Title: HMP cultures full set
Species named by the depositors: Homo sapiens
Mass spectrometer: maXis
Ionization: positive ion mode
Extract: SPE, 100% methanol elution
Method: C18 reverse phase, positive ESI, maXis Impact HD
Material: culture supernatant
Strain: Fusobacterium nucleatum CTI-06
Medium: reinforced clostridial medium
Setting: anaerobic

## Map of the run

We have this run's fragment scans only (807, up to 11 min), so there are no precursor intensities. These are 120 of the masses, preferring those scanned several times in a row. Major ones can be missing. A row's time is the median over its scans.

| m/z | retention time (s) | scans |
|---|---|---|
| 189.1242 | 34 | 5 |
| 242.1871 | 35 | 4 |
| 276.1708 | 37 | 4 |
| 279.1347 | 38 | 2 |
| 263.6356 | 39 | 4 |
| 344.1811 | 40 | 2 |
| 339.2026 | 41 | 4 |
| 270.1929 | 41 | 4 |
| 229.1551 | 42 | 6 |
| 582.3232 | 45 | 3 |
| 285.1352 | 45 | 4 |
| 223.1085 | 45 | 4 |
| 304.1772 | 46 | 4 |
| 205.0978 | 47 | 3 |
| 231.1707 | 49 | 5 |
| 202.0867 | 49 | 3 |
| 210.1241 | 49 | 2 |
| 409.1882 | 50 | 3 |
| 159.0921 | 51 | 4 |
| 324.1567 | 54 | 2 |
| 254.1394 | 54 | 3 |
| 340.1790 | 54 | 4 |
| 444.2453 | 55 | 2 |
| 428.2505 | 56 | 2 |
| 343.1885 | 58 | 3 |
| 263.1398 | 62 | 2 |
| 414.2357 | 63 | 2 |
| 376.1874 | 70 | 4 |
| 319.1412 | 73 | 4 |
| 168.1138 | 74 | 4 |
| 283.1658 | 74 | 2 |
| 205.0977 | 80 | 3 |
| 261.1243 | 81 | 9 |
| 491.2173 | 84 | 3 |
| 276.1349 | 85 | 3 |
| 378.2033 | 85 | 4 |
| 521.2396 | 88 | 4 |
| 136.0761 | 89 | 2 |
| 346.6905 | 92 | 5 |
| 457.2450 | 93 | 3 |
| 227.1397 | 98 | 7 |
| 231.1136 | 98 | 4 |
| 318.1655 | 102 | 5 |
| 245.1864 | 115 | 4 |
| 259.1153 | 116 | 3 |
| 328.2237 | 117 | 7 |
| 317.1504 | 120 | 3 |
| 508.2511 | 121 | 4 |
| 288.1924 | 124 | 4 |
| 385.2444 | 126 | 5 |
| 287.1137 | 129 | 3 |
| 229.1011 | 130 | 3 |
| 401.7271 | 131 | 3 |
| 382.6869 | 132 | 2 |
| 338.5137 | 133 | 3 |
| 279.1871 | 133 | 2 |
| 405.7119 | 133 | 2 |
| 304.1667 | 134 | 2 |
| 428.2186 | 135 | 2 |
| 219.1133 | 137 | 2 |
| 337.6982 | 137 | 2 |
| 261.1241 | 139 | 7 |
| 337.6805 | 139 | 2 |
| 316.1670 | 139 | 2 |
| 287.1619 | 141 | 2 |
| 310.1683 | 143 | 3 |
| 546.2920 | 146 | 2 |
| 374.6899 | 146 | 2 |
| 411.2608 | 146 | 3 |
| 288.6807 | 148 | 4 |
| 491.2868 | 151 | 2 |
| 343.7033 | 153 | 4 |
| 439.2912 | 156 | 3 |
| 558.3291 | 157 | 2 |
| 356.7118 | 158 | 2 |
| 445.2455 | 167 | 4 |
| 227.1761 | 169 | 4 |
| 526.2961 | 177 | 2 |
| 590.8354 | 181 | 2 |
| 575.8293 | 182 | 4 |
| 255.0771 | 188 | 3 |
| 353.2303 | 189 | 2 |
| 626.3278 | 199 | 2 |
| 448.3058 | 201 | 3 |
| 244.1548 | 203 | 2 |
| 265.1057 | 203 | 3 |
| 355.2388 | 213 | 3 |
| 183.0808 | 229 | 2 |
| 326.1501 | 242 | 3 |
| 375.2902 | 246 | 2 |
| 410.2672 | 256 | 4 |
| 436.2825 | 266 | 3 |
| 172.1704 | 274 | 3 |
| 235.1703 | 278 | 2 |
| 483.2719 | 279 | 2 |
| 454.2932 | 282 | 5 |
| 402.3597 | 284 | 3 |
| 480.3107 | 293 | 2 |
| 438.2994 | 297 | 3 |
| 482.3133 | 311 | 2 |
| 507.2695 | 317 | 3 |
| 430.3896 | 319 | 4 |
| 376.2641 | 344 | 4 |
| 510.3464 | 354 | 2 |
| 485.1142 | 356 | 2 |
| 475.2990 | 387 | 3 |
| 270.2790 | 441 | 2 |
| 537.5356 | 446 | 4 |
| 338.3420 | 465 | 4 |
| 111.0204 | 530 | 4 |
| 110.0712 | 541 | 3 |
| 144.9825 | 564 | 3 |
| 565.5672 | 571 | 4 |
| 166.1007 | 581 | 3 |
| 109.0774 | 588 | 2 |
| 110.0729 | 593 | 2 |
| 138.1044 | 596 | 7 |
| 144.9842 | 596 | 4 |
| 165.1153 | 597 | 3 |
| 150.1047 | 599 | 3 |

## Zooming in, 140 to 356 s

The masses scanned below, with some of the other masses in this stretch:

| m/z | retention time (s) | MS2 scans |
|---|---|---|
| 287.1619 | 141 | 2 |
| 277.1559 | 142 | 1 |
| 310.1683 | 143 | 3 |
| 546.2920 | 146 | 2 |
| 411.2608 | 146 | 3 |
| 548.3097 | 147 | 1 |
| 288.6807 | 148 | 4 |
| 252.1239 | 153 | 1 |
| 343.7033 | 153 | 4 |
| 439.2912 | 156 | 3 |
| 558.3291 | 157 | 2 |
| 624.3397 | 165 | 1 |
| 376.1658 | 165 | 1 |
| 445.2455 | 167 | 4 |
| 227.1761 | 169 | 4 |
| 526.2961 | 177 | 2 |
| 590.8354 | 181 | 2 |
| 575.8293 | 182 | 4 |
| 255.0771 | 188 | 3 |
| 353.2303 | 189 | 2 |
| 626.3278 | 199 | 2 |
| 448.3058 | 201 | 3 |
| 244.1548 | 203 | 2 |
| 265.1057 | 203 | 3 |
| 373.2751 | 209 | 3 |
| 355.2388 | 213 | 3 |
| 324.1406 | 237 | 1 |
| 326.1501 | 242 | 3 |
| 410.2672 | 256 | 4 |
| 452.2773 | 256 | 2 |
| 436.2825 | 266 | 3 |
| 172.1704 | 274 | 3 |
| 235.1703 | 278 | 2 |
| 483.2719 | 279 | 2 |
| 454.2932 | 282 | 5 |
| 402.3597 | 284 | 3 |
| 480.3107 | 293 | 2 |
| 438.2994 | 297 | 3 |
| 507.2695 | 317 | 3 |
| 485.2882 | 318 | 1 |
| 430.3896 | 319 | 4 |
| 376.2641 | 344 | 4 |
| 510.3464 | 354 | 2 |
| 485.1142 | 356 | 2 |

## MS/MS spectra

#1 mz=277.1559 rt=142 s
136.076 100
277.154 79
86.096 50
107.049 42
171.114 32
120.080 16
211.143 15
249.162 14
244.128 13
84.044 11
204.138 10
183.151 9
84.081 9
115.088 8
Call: Tentative: Cyclo(Tyr-Leu) (C15H20N2O3, [M+H]+), CC(C)CC1NC(=O)C(Cc2ccc(O)cc2)NC1=O, or a close isomer. (Organic acids and derivatives > Carboxylic acids and derivatives).
Assigned peaks: 84.081: C5H10N+; 86.096: C5H12N+; 107.049: C7H7O+; 136.076: C8H10NO+; 171.114: C8H15N2O2+; 204.138: C13H18NO+ (C2H3NO2 lost); 249.162: C14H21N2O2+ (CO lost); 277.154: precursor

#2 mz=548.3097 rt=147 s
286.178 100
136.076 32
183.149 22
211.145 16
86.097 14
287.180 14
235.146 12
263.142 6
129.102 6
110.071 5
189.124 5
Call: The ion is C27H42N5O7+. Confidence 0.99. Likely class: Polypeptides.
Assigned peaks: 86.097: C5H12N+; 110.071: C5H8N3+; 129.102: C6H13N2O+; 136.076: C8H10NO+; 183.149: C10H19N2O+; 189.124: C8H17N2O3+; 211.145: C11H19N2O2+; 235.146: C13H19N2O2+

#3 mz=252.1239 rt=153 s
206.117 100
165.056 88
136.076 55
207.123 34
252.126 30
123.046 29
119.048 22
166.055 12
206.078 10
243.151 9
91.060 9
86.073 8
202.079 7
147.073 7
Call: Ion C13H18NO4+, likely [M+H]+ of C13H17NO4; structure open. Confidence 0.96. Likely class: Carboxylic acids and derivatives.
Assigned peaks: 119.048: C8H7O+; 136.076: C8H10NO+; 165.056: C9H9O3+ (C4H9NO lost); 206.117: C12H16NO2+ (CH2O2 lost); 252.126: precursor
Possible structures for C13H17NO4 [M+H]+ (probability): 0.14 CC(C)C(=O)NC(Cc1ccc(O)cc1)C(=O)O; 0.14 Tyr-C4:0, CCCC(=O)NC(Cc1ccc(O)cc1)C(=O)O; 0.08 3-(4-hydroxyphenyl)-2-(4-oxobutylamino)propanoic acid, O=CCCCNC(Cc1ccc(O)cc1)C(=O)O; 0.05 N-(3-Oxobutyl)-tyrosine, CC(=O)CCNC(Cc1ccc(O)cc1)C(=O)O; 0.59 something else

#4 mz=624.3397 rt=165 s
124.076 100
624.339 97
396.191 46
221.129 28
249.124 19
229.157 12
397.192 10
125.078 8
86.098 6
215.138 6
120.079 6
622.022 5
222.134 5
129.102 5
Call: Ion C33H46N5O7+, likely [M+H]+ of C33H45N5O7; structure open. Confidence 0.73.
Assigned peaks: 86.098: C5H12N+; 124.076: C7H10NO+; 129.102: C6H13N2O+; 221.129: C12H17N2O2+; 229.157: C11H21N2O3+; 249.124: C13H17N2O3+; 624.339: precursor

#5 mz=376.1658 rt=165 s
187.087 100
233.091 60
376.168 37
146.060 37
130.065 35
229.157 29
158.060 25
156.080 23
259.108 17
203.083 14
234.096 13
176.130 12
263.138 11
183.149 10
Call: Ion C22H22N3O3+, likely [M+H]+ of C22H21N3O3; structure open. Confidence 0.75.
Assigned peaks: 130.065: C9H8N+; 146.060: C9H8NO+; 156.080: C11H10N+; 158.060: C10H8NO+; 187.087: C11H11N2O+; 203.083: C11H11N2O2+; 233.091: C12H13N2O3+; 259.108: C14H15N2O3+; 376.168: precursor

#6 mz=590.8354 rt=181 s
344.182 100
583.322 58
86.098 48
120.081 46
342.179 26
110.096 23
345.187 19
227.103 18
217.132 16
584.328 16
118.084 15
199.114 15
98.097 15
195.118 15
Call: Small ions: 120.081 C8H10N+, 98.097 C6H12N+, 86.098 C5H12N+. Possible markers: 120.081 (phenylalanine immonium), 86.098 (leucine or isoleucine immonium).

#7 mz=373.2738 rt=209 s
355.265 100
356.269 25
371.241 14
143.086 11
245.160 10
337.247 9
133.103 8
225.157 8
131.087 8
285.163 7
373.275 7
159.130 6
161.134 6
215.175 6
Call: The ion is C24H37O3+. Confidence 1.00.
Assigned peaks: 143.086: C11H11+; 161.134: C12H17+; 355.265: C24H35O2+ (H2O lost); 373.275: precursor

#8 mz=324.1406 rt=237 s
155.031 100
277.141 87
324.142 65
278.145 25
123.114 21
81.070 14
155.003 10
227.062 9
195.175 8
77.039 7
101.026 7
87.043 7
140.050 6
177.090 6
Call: Ion C14H23NNaO6+, likely [M+Na]+ of C14H23NO6; structure open. Confidence 0.91. Likely class: Fatty Acyls.
Assigned peaks: 77.039: C6H5+; 81.070: C6H9+; 140.050: C10H6N+; 155.031: C5H8NaO4+; 177.090: C9H14NaO2+; 324.142: precursor

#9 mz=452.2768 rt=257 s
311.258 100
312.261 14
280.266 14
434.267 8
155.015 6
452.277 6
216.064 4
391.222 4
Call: lysophosphatidylethanolamine; LPE 16:1; C21H42NO7P; [M+H]+.
Assigned peaks: 216.064: C5H15NO6P+; 311.258: C19H35O3+; 434.267: C21H41NO6P+ (H2O lost); 452.277: precursor

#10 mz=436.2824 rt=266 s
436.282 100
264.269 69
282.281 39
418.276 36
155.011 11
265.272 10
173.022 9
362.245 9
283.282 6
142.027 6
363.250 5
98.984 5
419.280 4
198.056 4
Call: A weak lead: LPE O-16:2, C21H42NO6P, [M+H]+. Confidence 0.66.
Assigned peaks: 98.984: H4O4P+; 142.027: C2H9NO4P+; 155.011: C3H8O5P+; 173.022: C3H10O6P+; 264.269: C18H34N+; 282.281: C18H36NO+; 362.245: C18H37NO4P+ (C3H6O2 lost); 436.282: precursor

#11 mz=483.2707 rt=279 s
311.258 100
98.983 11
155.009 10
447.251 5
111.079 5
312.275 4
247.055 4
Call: Ion C22H44O9P+, likely [M+H]+ of C22H43O9P; structure open. Confidence 0.88. Likely class: Glycerophospholipids. A better scan would help confirm this.
Assigned peaks: 98.983: H4O4P+; 311.258: C19H35O3+; 447.251: C22H40O7P+ (2 H2O lost)

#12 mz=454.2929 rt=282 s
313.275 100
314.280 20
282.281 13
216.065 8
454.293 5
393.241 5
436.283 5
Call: Fragments are those of a lysophosphatidylethanolamine. Mass fits LPE 16:0, C21H44NO7P, as [M+H]+.
Assigned peaks: 282.281: C18H36NO+; 313.275: C19H37O3+; 393.241: C19H38O6P+ (C2H7NO lost); 436.283: C21H43NO6P+ (H2O lost); 454.293: precursor

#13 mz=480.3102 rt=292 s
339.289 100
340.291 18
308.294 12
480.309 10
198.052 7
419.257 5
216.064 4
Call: Level 3: LPE 18:1 | C23H46NO7P | [M+H]+.
Assigned peaks: 198.052: C5H13NO5P+; 308.294: C20H38NO+; 339.289: C21H39O3+; 419.257: C21H40O6P+ (C2H7NO lost); 480.309: precursor

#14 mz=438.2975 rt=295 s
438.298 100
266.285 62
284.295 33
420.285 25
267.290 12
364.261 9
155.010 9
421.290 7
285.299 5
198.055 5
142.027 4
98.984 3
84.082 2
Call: Tentative: LPE O-16:1 (C21H44NO6P, [M+H]+). Belongs to ether lysophosphatidylethanolamine.
Assigned peaks: 84.082: C5H10N+; 98.984: H4O4P+; 142.027: C2H9NO4P+; 155.010: C3H8O5P+; 266.285: C18H36N+; 284.295: C18H38NO+; 364.261: C18H39NO4P+ (C3H6O2 lost); 420.285: C21H43NO5P+ (H2O lost); 438.298: precursor

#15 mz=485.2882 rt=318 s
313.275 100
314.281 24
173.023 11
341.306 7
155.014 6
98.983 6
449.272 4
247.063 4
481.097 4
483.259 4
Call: Level 3: C22H45O9P | [M+H]+ | LPG 16:0 or isomer. The spectrum gives chain length, not branching or attachment site. Compound class: lysophosphatidylglycerol.
Assigned peaks: 313.275: C19H37O3+

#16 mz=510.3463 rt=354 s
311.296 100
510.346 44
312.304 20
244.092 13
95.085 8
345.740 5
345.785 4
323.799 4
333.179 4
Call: Tentative formulas, best first: C25H52NO7S+, score 0.18.

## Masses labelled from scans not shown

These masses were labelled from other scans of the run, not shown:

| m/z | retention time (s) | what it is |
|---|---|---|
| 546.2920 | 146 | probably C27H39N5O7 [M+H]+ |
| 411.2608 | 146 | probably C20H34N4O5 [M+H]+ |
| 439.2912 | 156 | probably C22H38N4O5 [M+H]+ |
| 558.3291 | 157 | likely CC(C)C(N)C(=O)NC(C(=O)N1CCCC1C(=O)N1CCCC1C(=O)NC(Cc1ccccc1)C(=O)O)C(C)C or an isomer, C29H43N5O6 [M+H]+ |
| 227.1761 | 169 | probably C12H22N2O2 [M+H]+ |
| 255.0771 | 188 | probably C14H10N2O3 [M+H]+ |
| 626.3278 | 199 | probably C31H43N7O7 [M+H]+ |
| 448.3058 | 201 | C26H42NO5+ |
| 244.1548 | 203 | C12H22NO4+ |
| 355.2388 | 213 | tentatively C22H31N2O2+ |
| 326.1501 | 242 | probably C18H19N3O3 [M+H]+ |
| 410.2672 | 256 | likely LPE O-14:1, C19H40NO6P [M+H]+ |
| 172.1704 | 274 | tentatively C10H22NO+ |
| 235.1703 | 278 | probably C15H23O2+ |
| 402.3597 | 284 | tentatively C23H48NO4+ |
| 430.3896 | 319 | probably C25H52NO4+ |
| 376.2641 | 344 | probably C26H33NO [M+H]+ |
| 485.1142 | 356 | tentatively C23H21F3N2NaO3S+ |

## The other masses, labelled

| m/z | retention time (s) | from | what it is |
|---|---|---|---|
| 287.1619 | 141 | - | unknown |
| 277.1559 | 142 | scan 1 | tentatively Cyclo(Tyr-Leu) or an isomer, C15H20N2O3 [M+H]+ |
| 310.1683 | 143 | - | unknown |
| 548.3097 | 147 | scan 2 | C27H42N5O7+ |
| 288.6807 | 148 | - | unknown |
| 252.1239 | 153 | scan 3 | probably C13H17NO4 [M+H]+ |
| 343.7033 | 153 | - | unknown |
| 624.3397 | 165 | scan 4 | probably C33H45N5O7 [M+H]+ |
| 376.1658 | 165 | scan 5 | probably C22H21N3O3 [M+H]+ |
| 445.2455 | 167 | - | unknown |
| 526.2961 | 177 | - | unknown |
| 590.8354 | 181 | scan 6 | unknown |
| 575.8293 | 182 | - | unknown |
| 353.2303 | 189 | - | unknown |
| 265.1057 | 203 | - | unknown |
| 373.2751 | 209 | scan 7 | C24H37O3+ |
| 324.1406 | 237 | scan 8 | probably C14H23NO6 [M+Na]+ |
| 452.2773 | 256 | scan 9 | LPE 16:1, C21H42NO7P [M+H]+ |
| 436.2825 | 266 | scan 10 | tentatively LPE O-16:2, C21H42NO6P [M+H]+ |
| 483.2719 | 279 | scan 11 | probably C22H43O9P [M+H]+ |
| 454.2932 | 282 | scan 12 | LPE 16:0, C21H44NO7P [M+H]+ |
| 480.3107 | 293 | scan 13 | LPE 18:1, C23H46NO7P [M+H]+ |
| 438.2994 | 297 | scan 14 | tentatively LPE O-16:1 or an isomer, C21H44NO6P [M+H]+ |
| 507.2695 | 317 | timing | probably [M+Na]+ of the molecule that gives 485.2882 (tentatively LPG 16:0 or an isomer) |
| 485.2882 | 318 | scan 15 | tentatively LPG 16:0 or an isomer, C22H45O9P [M+H]+ |
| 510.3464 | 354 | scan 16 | unknown |

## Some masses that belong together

- At 318 s, 2 masses probably come from one molecule, tentatively LPG 16:0 or an isomer (C22H45O9P): 485.2882 [M+H]+ and 507.2695 [M+Na]+.